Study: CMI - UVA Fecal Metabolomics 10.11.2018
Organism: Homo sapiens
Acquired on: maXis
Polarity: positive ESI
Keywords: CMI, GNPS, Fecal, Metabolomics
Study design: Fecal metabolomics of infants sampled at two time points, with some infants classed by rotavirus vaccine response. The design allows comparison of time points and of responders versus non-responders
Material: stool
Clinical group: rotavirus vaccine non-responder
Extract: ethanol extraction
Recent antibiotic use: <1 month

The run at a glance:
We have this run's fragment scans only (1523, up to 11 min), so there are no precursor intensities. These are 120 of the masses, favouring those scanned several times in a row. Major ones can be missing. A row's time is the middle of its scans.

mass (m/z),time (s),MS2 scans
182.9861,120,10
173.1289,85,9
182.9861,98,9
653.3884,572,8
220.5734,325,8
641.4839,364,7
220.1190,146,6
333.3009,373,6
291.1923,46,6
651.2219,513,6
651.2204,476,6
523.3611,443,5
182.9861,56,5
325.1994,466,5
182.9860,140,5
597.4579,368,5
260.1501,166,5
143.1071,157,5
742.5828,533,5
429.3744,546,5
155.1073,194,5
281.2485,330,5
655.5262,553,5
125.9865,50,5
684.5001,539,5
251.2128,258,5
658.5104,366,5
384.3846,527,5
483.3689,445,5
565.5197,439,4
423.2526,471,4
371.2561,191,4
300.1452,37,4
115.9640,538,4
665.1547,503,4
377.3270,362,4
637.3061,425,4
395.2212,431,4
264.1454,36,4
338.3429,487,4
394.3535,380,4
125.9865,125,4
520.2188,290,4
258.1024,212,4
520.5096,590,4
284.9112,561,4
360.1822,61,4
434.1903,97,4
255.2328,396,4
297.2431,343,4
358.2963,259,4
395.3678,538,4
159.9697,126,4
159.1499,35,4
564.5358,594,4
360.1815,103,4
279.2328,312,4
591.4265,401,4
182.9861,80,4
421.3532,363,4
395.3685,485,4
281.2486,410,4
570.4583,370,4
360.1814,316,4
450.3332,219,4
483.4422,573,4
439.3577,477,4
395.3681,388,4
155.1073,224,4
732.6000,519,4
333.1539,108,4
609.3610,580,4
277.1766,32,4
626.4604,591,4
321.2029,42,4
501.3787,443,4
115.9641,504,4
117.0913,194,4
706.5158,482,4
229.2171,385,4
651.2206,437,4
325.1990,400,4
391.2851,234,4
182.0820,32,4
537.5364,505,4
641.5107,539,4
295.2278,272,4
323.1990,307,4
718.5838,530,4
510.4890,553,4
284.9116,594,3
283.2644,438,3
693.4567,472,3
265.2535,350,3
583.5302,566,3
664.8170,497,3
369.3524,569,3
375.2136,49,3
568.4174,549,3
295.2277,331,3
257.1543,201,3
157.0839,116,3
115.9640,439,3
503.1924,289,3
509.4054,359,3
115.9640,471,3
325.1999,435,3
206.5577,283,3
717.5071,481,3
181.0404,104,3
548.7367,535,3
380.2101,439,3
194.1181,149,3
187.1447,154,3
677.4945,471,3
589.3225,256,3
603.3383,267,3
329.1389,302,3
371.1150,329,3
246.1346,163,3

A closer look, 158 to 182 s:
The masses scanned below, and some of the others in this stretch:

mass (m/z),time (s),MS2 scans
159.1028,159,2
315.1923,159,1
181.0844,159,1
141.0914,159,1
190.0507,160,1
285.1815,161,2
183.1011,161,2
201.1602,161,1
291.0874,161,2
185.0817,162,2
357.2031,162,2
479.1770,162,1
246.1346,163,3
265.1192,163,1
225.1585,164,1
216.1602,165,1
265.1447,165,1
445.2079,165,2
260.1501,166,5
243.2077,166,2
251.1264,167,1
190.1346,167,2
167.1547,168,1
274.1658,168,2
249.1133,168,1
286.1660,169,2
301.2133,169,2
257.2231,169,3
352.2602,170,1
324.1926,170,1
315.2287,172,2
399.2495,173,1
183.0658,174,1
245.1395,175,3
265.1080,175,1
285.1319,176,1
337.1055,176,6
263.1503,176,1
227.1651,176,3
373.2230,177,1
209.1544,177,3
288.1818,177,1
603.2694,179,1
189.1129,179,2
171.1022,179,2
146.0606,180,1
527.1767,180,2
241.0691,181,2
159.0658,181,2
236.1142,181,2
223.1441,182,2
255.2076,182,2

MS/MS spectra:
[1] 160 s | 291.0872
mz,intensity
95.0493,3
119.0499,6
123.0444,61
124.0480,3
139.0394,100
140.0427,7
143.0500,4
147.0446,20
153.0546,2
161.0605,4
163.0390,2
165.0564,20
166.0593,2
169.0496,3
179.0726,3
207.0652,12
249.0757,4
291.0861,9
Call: C15H14O6, seen as [M+H]+. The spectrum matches epicatechin, Oc1ccc(C2Oc3cc(O)cc(O)c3CC2O)cc1O (MSI level 2). The spectrum does not separate it from 3`,4,4`,5,7-Pentahydroxyflavan (Oc1cc(O)c2c(c1)OC(c1ccc(O)c(O)c1)CC2O).
Annotated peaks: m/z 95.0493 C6H7O+ (loss of C9H8O5); m/z 119.0499 C8H7O+ (loss of C7H8O5); m/z 123.0444 C7H7O2+ (loss of C8H8O4); m/z 139.0394 C7H7O3+ (loss of C8H8O3); m/z 143.0500 C10H7O+ (loss of C5H8O5); m/z 147.0446 C9H7O2+ (loss of C6H8O4); m/z 153.0546 C8H9O3+ (loss of C7H6O3); m/z 161.0605 C10H9O2+ (loss of C5H6O4); m/z 163.0390 C9H7O3+ (loss of C6H8O3); m/z 169.0496 C8H9O4+ (loss of C7H6O2); m/z 207.0652 C11H11O4+ (loss of C4H4O2); m/z 249.0757 C13H13O5+ (loss of C2H2O); m/z 291.0861 C15H15O6+ precursor

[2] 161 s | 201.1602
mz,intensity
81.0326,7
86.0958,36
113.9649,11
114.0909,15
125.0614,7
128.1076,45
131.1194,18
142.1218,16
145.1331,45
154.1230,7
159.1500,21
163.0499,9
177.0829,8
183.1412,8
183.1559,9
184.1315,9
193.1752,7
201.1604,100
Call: Likely formula C10H20N2O2 ([M+H]+, ion C10H21N2O2+).

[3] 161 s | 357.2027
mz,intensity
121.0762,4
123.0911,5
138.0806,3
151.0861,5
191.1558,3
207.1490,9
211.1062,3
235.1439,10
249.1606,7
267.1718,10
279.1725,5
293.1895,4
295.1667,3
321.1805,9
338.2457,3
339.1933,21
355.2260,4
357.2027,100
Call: Ion formula probably C17H29N2O6+. Another ion of the same compound would help confirm this. Estimated probability 0.81.
Annotated peaks: m/z 121.0762 C7H9N2+; m/z 123.0911 C7H11N2+; m/z 151.0861 C8H11N2O+; m/z 207.1490 C12H19N2O+ (loss of C5H10O5); m/z 235.1439 C13H19N2O2+ (loss of C4H10O4); m/z 249.1606 C14H21N2O2+ (loss of C3H8O4); m/z 267.1718 C14H23N2O3+ (loss of C3H6O3); m/z 295.1667 C15H23N2O4+ (loss of C2H6O2); m/z 321.1805 C17H25N2O4+ (loss of 2 H2O); m/z 339.1933 C17H27N2O5+ (loss of H2O); m/z 357.2027 C17H29N2O6+ precursor

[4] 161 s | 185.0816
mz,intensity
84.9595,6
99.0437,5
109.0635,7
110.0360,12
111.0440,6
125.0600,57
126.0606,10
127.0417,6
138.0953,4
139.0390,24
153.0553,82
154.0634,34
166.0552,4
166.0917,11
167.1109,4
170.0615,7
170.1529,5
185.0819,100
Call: [M+H]+ of C9H12O4. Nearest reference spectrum 3,4,5-Trimethoxyphenol, COc1cc(O)cc(OC)c1OC; the fit is partial, so an isomer is as likely.
Annotated peaks: m/z 99.0437 C5H7O2+ (loss of C4H6O2); m/z 110.0360 C6H6O2+•; m/z 111.0440 C6H7O2+ (loss of C3H6O2); m/z 125.0600 C7H9O2+ (loss of C2H4O2); m/z 139.0390 C7H7O3+ (loss of C2H6O); m/z 153.0553 C8H9O3+ (loss of CH4O); m/z 154.0634 C8H10O3+•; m/z 185.0819 C9H13O4+ precursor

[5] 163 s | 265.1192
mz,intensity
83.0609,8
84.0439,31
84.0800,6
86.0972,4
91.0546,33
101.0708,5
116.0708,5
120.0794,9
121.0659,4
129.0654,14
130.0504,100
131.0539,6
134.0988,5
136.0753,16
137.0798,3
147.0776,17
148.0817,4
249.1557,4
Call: Phenylacetylglutamine, NC(=O)CCC(NC(=O)Cc1ccccc1)C(=O)O; C13H16N2O4, [M+H]+. No standard was run. Estimated probability 0.92.
Structure candidates for C13H16N2O4 [M+H]+, most likely first: 92% Phenylacetylglutamine, NC(=O)CCC(NC(=O)Cc1ccccc1)C(=O)O; 8% none of these
Annotated peaks: m/z 83.0609 C4H7N2+ (loss of C9H10O4); m/z 84.0439 C4H6NO+ (loss of C9H11NO3); m/z 84.0800 C5H10N+ (loss of C8H7NO4); m/z 86.0972 C5H12N+ (loss of C8H5NO4); m/z 91.0546 C7H7+ benzyl/tropylium; m/z 101.0708 C4H9N2O+ (loss of C9H8O3); m/z 116.0708 C5H10NO2+ (loss of C8H7NO2); m/z 129.0654 C5H9N2O2+ (loss of C8H8O2); m/z 130.0504 C5H8NO3+ (piece *C(CCC(N)=O)C(=O)O); m/z 136.0753 C8H10NO+ (piece *NC(=O)Cc1ccccc1); m/z 147.0776 C5H11N2O3+ (piece *NC(CCC(N)=O)C(=O)O)

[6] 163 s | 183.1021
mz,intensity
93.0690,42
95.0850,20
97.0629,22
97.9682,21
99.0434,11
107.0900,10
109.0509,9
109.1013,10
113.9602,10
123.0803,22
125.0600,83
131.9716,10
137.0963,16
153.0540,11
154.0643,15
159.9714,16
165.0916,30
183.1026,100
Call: Composition C10H15O3+; not identified further. Estimated probability 1.00.
Structure candidates for C10H14O3 [M+H]+, most likely first: 10% 5-(2-oxopropyl)-5-propan-2-ylfuran-2-one, CC(=O)CC1(C(C)C)C=CC(=O)O1; 8% UNII-14V1A0283O, CC(=O)CCC1=CC(=O)OC1(C)C; 3% 2-(hydroxymethyl)-2,3,4,6,7,8-hexahydrochromen-5-one, O=C1CCCC2=C1CCC(CO)O2; 79% none of these
Annotated peaks: m/z 95.0850 C7H11+ (loss of C3H4O3); m/z 99.0434 C5H7O2+ (loss of C5H8O); m/z 109.1013 C8H13+ (loss of C2H2O3); m/z 123.0803 C8H11O+ (loss of C2H4O2); m/z 125.0600 C7H9O2+ (loss of C3H6O); m/z 137.0963 C9H13O+ (loss of CH2O2); m/z 153.0540 C8H9O3+ (loss of C2H6); m/z 165.0916 C10H13O2+ (loss of H2O); m/z 183.1026 C10H15O3+ precursor

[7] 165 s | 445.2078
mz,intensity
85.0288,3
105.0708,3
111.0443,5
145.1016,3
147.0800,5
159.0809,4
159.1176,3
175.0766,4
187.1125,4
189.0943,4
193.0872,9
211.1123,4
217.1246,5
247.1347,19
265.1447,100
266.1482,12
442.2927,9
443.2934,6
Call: Level 2: C21H32O10 | [M+H]+ | CC(C=CC1(O)C2(C)COC1(C)CC(OC1OC(CO)C(O)C(O)C1O)C2)=CC(=O)O Isomers are not excluded.
Annotated peaks: m/z 85.0288 C4H5O2+; m/z 105.0708 C8H9+; m/z 111.0443 C6H7O2+; m/z 145.1016 C11H13+; m/z 147.0800 C10H11O+; m/z 159.0809 C11H11O+; m/z 159.1176 C12H15+; m/z 175.0766 C11H11O2+; m/z 187.1125 C13H15O+; m/z 193.0872 C11H13O3+; m/z 211.1123 C15H15O+; m/z 265.1447 C15H21O4+ (loss of C6H12O6)

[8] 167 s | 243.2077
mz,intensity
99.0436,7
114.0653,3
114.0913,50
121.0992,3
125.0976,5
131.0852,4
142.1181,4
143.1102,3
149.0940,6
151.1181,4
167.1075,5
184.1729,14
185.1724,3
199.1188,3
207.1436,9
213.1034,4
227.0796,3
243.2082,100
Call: Likely formula C13H26N2O2 ([M+H]+, ion C13H27N2O2+). Estimated probability 0.71.
Annotated peaks: m/z 99.0436 C5H7O2+ (loss of C8H20N2); m/z 114.0913 C6H12NO+ (loss of C7H15NO); m/z 131.0852 C10H11+; m/z 243.2082 C13H27N2O2+ precursor

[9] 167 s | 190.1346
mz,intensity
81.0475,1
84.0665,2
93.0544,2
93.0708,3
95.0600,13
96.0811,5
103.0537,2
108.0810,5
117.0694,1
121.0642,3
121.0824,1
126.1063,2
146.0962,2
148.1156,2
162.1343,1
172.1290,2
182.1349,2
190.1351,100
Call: Likely formula C11H15N3 ([M+H]+, ion C11H16N3+). Estimated probability 0.81.
Annotated peaks: m/z 93.0708 C7H9+ (loss of C4H7N3); m/z 95.0600 C5H7N2+ (loss of C6H9N); m/z 96.0811 C6H10N+ (loss of C5H6N2); m/z 103.0537 C8H7+ (loss of C3H9N3); m/z 108.0810 C7H10N+ (loss of C4H6N2); m/z 117.0694 C9H9+ (loss of C2H7N3); m/z 121.0642 C6H7N3+•; m/z 146.0962 C10H12N+ (loss of CH4N2); m/z 190.1351 C11H16N3+ precursor

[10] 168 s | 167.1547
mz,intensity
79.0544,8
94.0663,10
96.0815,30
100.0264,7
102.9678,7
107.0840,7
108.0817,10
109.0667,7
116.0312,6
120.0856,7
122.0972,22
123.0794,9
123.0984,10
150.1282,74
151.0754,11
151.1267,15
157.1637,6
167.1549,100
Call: Composition C10H19N2+; not identified further. Estimated probability 0.97.
Annotated peaks: m/z 79.0544 C6H7+ (loss of C4H12N2); m/z 96.0815 C6H10N+ (loss of C4H9N); m/z 108.0817 C7H10N+ (loss of C3H9N); m/z 122.0972 C8H12N+ (loss of C2H7N); m/z 150.1282 C10H16N+ (loss of NH3); m/z 167.1549 C10H19N2+ precursor

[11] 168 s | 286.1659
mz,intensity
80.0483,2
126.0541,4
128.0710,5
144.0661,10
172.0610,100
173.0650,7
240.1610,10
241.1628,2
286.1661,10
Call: Likely formula C14H23NO5 ([M+H]+, ion C14H24NO5+). Estimated probability 0.97.
Annotated peaks: m/z 128.0710 C6H10NO2+ (loss of C8H14O3); m/z 144.0661 C6H10NO3+ (loss of C8H14O2); m/z 172.0610 C7H10NO4+ (loss of C7H14O); m/z 286.1661 C14H24NO5+ precursor

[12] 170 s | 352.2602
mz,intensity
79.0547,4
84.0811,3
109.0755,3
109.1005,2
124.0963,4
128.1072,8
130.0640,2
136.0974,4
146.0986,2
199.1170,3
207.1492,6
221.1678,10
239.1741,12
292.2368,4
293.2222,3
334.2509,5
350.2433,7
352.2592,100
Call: Fragments with one fitting formula: 136.0974 C5H14NO3+, 128.1072 C7H14NO+, 84.0811 C5H10N+, 79.0547 C6H7+. Possible markers: 84.0811 (lysine or pipecolate immonium). Formula: undetermined. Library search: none.

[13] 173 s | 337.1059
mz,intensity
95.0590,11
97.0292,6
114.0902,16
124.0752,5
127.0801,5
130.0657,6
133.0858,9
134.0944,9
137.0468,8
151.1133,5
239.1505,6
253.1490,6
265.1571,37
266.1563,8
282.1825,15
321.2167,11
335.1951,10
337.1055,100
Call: Fragments with one fitting formula: 130.0657 C9H8N+, 97.0292 C5H5O2+. Possible markers: 130.0657 (indole methylene). Formula: undetermined. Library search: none.

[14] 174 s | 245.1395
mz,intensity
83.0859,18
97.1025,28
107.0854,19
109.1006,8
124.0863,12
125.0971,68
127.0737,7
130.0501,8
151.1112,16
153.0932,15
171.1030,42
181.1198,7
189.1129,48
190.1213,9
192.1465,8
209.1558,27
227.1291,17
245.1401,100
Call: Ion formula probably C12H21O5+. Estimated probability 0.86.
Annotated peaks: m/z 83.0859 C6H11+ (loss of C6H10O5); m/z 107.0854 C8H11+ (loss of C4H10O5); m/z 109.1006 C8H13+ (loss of C4H8O5); m/z 125.0971 C8H13O+ (loss of C4H8O4); m/z 151.1112 C10H15O+ (loss of C2H6O4); m/z 189.1129 C9H17O4+ (loss of C3H4O); m/z 227.1291 C12H19O4+ (loss of H2O); m/z 245.1401 C12H21O5+ precursor

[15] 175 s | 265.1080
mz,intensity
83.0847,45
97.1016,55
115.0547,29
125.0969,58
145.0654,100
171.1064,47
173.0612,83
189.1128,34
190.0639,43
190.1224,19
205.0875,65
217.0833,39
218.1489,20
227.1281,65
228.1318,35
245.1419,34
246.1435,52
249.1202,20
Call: Ion formula probably C14H17O5+.

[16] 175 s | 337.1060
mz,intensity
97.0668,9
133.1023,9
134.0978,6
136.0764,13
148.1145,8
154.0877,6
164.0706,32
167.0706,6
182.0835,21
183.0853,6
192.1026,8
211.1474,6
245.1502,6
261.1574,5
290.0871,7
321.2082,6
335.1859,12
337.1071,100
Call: Composition C18H18NaO5+; not identified further. Another ion of the same compound would help confirm this.

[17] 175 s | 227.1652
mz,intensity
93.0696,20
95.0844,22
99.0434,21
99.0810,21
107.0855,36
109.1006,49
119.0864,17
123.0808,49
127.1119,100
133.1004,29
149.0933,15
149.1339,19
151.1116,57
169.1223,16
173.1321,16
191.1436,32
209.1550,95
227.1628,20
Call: Likely formula C13H22O3 ([M+H]+, ion C13H23O3+). Estimated probability 0.88.
Structure candidates for C13H22O3 [M+H]+, most likely first: 19% 6,6-dimethyl-2,5,10-undecanetrione, CC(=O)CCCC(C)(C)C(=O)CCC(C)=O; 81% none of these
Annotated peaks: m/z 93.0696 C7H9+ (loss of C6H14O3); m/z 99.0434 C5H7O2+ (loss of C8H16O); m/z 99.0810 C6H11O+ (loss of C7H12O2); m/z 107.0855 C8H11+ (loss of C5H12O3); m/z 109.1006 C8H13+ (loss of C5H10O3); m/z 119.0864 C9H11+; m/z 123.0808 C8H11O+ (loss of C5H12O2); m/z 127.1119 C8H15O+ (loss of C5H8O2); m/z 151.1116 C10H15O+ (loss of C3H8O2); m/z 169.1223 C10H17O2+ (loss of C3H6O); m/z 173.1321 C13H17+ (loss of 3 H2O); m/z 191.1436 C13H19O+ (loss of 2 H2O); m/z 209.1550 C13H21O2+ (loss of H2O); m/z 227.1628 C13H23O3+ precursor

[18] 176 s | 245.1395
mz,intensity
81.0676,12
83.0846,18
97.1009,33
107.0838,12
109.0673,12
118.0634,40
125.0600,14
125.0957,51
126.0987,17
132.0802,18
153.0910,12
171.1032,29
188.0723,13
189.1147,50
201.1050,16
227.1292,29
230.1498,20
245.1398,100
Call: Precursor loses H2O to 227.1292. Fragments with one fitting formula: 125.0600 C7H9O2+, 97.1009 C7H13+. Formula: undetermined. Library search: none.

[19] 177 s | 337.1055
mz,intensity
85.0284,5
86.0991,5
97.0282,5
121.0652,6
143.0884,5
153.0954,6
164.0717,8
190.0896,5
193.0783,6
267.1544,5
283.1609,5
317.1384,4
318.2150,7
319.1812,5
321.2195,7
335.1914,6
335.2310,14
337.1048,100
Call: Ion formula probably C18H18NaO5+. Another ion of the same compound would help confirm this.

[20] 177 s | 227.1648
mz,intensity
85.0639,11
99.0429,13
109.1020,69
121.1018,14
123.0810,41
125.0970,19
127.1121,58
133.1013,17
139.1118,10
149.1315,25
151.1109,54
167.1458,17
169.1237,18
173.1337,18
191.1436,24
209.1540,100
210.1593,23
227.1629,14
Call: Composition C13H23O3+; not identified further. Estimated probability 1.00.
Annotated peaks: m/z 109.1020 C8H13+ (loss of C5H10O3); m/z 121.1018 C9H13+ (loss of C4H10O3); m/z 123.0810 C8H11O+ (loss of C5H12O2); m/z 125.0970 C8H13O+ (loss of C5H10O2); m/z 127.1121 C8H15O+ (loss of C5H8O2); m/z 133.1013 C10H13+; m/z 139.1118 C9H15O+ (loss of C4H8O2); m/z 173.1337 C13H17+ (loss of 3 H2O); m/z 191.1436 C13H19O+ (loss of 2 H2O); m/z 209.1540 C13H21O2+ (loss of H2O); m/z 227.1629 C13H23O3+ precursor

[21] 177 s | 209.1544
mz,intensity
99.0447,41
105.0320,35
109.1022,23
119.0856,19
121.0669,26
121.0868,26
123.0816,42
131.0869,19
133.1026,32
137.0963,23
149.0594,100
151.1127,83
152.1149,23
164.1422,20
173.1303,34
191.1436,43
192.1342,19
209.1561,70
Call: Precursor loses H2O to 191.1436. Fragments with one fitting formula: 151.1127 C10H15O+, 137.0963 C9H13O+, 119.0856 C9H11+, 99.0447 C5H7O2+. Formula: undetermined. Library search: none.

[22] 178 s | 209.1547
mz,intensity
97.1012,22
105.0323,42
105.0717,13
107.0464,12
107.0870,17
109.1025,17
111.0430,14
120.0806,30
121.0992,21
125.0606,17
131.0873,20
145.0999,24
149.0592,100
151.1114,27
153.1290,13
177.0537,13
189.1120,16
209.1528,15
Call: Fragments with one fitting formula: 125.0606 C7H9O2+, 97.1012 C7H13+. Formula: undetermined. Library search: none.

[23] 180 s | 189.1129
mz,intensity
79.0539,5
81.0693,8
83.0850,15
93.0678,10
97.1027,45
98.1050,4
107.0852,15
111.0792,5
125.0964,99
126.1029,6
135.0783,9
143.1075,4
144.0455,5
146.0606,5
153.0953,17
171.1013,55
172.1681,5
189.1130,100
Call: Tentatively Azelaic acid, O=C(O)CCCCCCCC(=O)O (C9H16O4, [M+H]+). A better scan would help confirm this. Estimated probability 0.64.
Structure candidates for C9H16O4 [M+H]+, most likely first: 64% Azelaic acid, O=C(O)CCCCCCCC(=O)O; 36% none of these
Annotated peaks: m/z 79.0539 C6H7+; m/z 81.0693 C6H9+ (loss of C3H8O4); m/z 83.0850 C6H11+ (loss of C3H6O4); m/z 107.0852 C8H11+; m/z 125.0964 C8H13O+ (loss of CH2O2 + H2O); m/z 143.1075 C8H15O2+ (loss of CH2O2); m/z 171.1013 C9H15O3+ (loss of H2O); m/z 189.1130 C9H17O4+ precursor

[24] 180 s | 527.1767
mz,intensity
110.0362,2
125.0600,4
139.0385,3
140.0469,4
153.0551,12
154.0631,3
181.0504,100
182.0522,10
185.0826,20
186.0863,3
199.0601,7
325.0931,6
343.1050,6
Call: Tentatively COc1cc(C(=O)OCC2OC(Oc3cc(OC)c(OC)c(OC)c3)C(O)C(O)C2O)cc(OC)c1O or a related isomer (C24H30O13, [M+H]+). Estimated probability 0.53.
Structure candidates for C24H30O13 [M+H]+, most likely first: 12% COc1cc(C(=O)OCC2OC(Oc3cc(OC)c(OC)c(OC)c3)C(O)C(O)C2O)cc(OC)c1O; 4% COc1cc(OC)c(OC2OC(COC(=O)c3cc(OC)c(O)c(OC)c3)C(O)C(O)C2O)c(OC)c1 (in silico); 84% none of these
Annotated peaks: m/z 125.0600 C7H9O2+; m/z 153.0551 C8H9O3+; m/z 181.0504 C9H9O4+; m/z 199.0601 C9H11O5+; m/z 325.0931 C15H17O8+

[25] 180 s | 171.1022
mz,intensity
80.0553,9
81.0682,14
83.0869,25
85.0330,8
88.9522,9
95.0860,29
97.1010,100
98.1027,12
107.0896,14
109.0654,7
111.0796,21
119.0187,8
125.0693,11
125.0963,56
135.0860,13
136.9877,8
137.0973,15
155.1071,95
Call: Appears at about the same time as scan 23, and the two masses fit one molecule, C9H16O4, as [M+H]+ there and [M+H-H2O]+ here. That would make the ion C9H15O3+.

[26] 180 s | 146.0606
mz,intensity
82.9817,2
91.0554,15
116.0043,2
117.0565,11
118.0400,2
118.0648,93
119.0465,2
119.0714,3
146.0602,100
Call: Ion formula probably C9H8NO+. A better scan would help confirm this. Estimated probability 0.75.
Annotated peaks: m/z 118.0648 C8H8N+ (loss of CO); m/z 146.0602 C9H8NO+ precursor

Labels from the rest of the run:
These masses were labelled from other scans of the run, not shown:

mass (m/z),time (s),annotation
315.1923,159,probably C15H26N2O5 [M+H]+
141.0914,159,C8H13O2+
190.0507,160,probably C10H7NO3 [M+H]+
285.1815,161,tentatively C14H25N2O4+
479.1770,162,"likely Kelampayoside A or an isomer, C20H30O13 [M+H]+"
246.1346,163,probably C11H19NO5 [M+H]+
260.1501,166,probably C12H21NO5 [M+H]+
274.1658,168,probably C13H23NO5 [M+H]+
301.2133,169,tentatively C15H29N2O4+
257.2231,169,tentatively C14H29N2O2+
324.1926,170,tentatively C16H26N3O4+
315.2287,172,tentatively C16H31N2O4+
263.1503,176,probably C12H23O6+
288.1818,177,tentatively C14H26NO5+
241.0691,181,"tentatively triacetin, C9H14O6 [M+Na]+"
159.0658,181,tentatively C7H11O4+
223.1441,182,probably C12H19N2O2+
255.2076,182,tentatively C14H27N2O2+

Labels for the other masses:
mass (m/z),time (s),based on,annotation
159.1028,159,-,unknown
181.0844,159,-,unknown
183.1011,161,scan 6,C10H15O3+
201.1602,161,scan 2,probably C10H20N2O2 [M+H]+
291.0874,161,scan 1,"putatively epicatechin or an isomer, C15H14O6 [M+H]+"
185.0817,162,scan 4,"tentatively 3,4,5-Trimethoxyphenol or an isomer, C9H12O4 [M+H]+"
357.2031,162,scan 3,tentatively C17H29N2O6+
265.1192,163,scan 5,"Phenylacetylglutamine, C13H16N2O4 [M+H]+"
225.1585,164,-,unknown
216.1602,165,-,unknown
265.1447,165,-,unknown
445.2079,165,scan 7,"putatively CC(C=CC1(O)C2(C)COC1(C)CC(OC1OC(CO)C(O)C(O)C1O)C2)=CC(=O)O or an isomer, C21H32O10 [M+H]+"
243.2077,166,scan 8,probably C13H26N2O2 [M+H]+
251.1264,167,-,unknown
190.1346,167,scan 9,probably C11H15N3 [M+H]+
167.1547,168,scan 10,C10H19N2+
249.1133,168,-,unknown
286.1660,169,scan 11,probably C14H23NO5 [M+H]+
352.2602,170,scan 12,unknown
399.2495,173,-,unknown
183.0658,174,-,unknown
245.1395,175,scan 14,tentatively C12H21O5+
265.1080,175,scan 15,tentatively C14H17O5+
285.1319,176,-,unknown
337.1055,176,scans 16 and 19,probably C18H18NaO5+
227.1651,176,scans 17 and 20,probably C13H22O3 [M+H]+
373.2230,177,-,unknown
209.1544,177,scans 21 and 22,unknown
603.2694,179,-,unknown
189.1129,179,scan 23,"tentatively Azelaic acid, C9H16O4 [M+H]+"
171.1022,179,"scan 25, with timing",probably [M+H-H2O]+ of the molecule that gives 189.1129 (tentatively Azelaic acid)
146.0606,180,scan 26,tentatively C9H8NO+
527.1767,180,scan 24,"tentatively COc1cc(C(=O)OCC2OC(Oc3cc(OC)c(OC)c(OC)c3)C(O)C(O)C2O)cc(OC)c1O or an isomer, C24H30O13 [M+H]+"
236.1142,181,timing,probably [M+NH4]+ of the molecule that gives 241.0691 (tentatively triacetin)

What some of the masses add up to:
- At 179 s, 2 masses probably come from one molecule, tentatively Azelaic acid (C9H16O4): 189.1129 [M+H]+ and 171.1022 [M+H-H2O]+.
- At 181 s, 2 masses probably come from one molecule, tentatively triacetin (C9H14O6): 241.0691 [M+Na]+ and 236.1142 [M+NH4]+.